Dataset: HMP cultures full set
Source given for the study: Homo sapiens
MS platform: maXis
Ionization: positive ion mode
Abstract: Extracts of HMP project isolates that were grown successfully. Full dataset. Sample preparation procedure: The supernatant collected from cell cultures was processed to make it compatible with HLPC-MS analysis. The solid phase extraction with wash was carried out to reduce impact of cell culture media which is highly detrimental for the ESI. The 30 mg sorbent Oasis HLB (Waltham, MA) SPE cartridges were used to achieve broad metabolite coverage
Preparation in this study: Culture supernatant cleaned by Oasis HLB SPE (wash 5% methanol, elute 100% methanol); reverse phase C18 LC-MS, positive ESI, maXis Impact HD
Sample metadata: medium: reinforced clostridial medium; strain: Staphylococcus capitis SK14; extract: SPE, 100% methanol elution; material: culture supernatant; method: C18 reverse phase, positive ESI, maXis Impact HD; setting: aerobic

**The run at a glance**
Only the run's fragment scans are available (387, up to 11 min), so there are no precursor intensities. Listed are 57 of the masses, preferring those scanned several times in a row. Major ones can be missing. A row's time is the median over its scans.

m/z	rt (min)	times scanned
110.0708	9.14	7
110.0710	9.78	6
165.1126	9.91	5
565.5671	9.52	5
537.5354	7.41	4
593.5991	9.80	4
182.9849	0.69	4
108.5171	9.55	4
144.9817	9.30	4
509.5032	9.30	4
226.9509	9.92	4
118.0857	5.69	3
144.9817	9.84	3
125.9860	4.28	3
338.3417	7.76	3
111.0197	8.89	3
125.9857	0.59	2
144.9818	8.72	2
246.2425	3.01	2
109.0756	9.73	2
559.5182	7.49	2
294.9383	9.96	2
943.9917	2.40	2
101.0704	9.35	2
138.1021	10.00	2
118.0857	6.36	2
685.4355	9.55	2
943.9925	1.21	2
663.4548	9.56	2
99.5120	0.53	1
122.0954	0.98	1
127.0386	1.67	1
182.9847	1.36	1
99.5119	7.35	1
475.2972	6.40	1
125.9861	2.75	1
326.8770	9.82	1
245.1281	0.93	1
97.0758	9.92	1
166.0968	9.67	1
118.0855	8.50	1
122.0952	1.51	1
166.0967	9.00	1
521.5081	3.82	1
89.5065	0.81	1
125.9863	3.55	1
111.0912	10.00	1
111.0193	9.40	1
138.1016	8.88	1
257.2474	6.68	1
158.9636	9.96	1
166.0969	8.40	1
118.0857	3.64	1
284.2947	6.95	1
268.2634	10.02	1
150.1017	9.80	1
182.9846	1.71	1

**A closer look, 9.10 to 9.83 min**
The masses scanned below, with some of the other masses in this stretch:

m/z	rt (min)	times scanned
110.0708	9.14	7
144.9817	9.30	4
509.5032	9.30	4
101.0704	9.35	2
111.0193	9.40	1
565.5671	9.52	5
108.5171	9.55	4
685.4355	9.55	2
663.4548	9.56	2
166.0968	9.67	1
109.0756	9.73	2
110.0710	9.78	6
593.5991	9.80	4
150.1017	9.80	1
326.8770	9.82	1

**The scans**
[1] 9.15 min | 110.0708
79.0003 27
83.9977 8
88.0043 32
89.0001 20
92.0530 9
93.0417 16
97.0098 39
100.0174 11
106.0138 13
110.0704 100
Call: The ion is C5H8N3+. A better scan would help confirm this.

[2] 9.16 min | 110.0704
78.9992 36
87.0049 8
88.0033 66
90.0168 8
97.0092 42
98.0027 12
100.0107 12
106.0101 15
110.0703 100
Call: C5H8N3+; most likely C5H7N3 as [M+H]+. No structure assigned.

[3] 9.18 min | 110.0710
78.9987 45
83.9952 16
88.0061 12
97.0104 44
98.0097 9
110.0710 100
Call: C5H8N3+; most likely C5H7N3 as [M+H]+. No structure assigned.

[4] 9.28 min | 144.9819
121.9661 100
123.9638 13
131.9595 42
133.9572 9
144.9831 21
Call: Reads as inorganic or metal-containing ion.

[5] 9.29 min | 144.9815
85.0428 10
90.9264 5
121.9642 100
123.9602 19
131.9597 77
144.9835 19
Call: Reads as inorganic or metal-containing ion.

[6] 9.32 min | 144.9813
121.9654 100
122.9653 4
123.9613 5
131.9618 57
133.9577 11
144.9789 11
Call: Reads as inorganic or metal-containing ion.

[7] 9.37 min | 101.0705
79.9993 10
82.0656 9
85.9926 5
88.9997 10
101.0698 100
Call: Tentative composition C4H9N2O+. A better scan would help confirm this.

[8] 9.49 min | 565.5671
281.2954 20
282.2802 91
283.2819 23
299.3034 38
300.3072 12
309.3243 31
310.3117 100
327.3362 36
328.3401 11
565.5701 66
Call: Tentative formulas, best first: C36H73N2O2+, score 0.48. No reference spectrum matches.

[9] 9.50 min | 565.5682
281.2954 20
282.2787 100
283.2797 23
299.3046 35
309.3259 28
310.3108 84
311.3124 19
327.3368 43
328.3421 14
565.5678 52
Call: Likely N-[2-(hexadecanoylamino)ethyl]octadecanamide, CCCCCCCCCCCCCCCCCC(=O)NCCNC(=O)CCCCCCCCCCCCCCC or a close isomer (C36H72N2O2, [M+H]+).
Peak assignments:
  m/z 565.5678 C36H73N2O2+ precursor
  m/z 327.3368 C20H43N2O+
  m/z 310.3108 C20H40NO+
  m/z 309.3259 C20H41N2+
  m/z 299.3046 C18H39N2O+
  m/z 282.2787 C18H36NO+
  m/z 281.2954 C18H37N2+

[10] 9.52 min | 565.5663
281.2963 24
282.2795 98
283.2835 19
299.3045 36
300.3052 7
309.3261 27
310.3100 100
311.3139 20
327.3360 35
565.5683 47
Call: Likely N-[2-(hexadecanoylamino)ethyl]octadecanamide, CCCCCCCCCCCCCCCCCC(=O)NCCNC(=O)CCCCCCCCCCCCCCC or a close isomer (C36H72N2O2, [M+H]+). Class: Fatty Acyls.
Peak assignments:
  m/z 565.5683 C36H73N2O2+ precursor
  m/z 327.3360 C20H43N2O+
  m/z 310.3100 C20H40NO+
  m/z 309.3261 C20H41N2+
  m/z 299.3045 C18H39N2O+
  m/z 282.2795 C18H36NO+
  m/z 281.2963 C18H37N2+

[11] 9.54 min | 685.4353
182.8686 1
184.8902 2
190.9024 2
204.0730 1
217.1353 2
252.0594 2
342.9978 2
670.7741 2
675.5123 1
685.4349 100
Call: Tentative composition C42H63NaO4P+. A better scan would help confirm this.

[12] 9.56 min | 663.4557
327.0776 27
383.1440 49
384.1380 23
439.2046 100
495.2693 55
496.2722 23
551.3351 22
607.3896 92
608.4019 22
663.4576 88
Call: Neutral losses: C4H8 to 607.3896. No formula scored well. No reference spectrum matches.

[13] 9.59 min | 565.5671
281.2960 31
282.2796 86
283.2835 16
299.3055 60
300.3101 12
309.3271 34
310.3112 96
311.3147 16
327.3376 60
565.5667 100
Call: Likely N-[2-(hexadecanoylamino)ethyl]octadecanamide, CCCCCCCCCCCCCCCCCC(=O)NCCNC(=O)CCCCCCCCCCCCCCC or a close isomer (C36H72N2O2, [M+H]+).
Peak assignments:
  m/z 565.5667 C36H73N2O2+ precursor
  m/z 327.3376 C20H43N2O+
  m/z 310.3112 C20H40NO+
  m/z 309.3271 C20H41N2+
  m/z 299.3055 C18H39N2O+
  m/z 282.2796 C18H36NO+
  m/z 281.2960 C18H37N2+

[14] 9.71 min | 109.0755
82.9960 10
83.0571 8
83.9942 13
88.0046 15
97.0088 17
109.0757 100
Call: The ion is C6H9N2+. A better scan would help confirm this.

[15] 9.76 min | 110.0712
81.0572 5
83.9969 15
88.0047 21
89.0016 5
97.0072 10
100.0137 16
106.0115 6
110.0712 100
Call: Tentative composition C5H8N3+. A better scan would help confirm this.

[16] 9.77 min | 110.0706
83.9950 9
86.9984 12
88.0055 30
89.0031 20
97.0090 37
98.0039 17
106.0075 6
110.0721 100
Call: Tentative composition C5H8N3+. A better scan would help confirm this.

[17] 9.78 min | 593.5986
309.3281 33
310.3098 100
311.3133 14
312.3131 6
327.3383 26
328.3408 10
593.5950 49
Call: [M+H]+ of C38H76N2O2; a weak lead is CCCCCCCCCCCCCCCCCC(=O)NCCNC(=O)CCCCCCCCCCCCCCCCC or something close to it. Class: Fatty Acyls. A better scan would help confirm this.
Peak assignments:
  m/z 593.5950 C38H77N2O2+ precursor
  m/z 327.3383 C20H43N2O+
  m/z 310.3098 C20H40NO+

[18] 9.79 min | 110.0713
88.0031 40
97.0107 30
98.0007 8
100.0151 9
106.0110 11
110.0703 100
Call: C5H8N3+; most likely C5H7N3 as [M+H]+. No structure assigned.

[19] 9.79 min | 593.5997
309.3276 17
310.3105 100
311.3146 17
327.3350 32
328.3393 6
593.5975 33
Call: Likely CCCCCCCCCCCCCCCCCC(=O)NCCNC(=O)CCCCCCCCCCCCCCCCC or a close isomer (C38H76N2O2, [M+H]+). Class: Fatty Acyls.
Peak assignments:
  m/z 593.5975 C38H77N2O2+ precursor
  m/z 327.3350 C20H43N2O+
  m/z 310.3105 C20H40NO+
  m/z 309.3276 C20H41N2+

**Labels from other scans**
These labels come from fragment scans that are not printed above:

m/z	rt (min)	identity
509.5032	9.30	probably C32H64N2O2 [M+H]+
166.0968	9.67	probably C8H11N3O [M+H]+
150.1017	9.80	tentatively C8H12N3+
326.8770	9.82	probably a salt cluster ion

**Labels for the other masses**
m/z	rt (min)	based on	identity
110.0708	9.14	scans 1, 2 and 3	probably C5H7N3 [M+H]+
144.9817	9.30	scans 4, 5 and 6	probably an inorganic or metal-containing ion
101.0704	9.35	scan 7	tentatively C4H9N2O+
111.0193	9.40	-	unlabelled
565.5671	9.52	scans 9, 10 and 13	likely N-[2-(hexadecanoylamino)ethyl]octadecanamide or an isomer, C36H72N2O2 [M+H]+, usually a lab contaminant
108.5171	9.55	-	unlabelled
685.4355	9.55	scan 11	tentatively C42H63NaO4P+
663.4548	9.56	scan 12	unlabelled
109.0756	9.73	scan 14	probably C6H9N2+
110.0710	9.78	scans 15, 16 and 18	probably C5H7N3 [M+H]+
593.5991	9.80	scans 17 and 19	likely CCCCCCCCCCCCCCCCCC(=O)NCCNC(=O)CCCCCCCCCCCCCCCCC or an isomer, C38H76N2O2 [M+H]+, usually a lab contaminant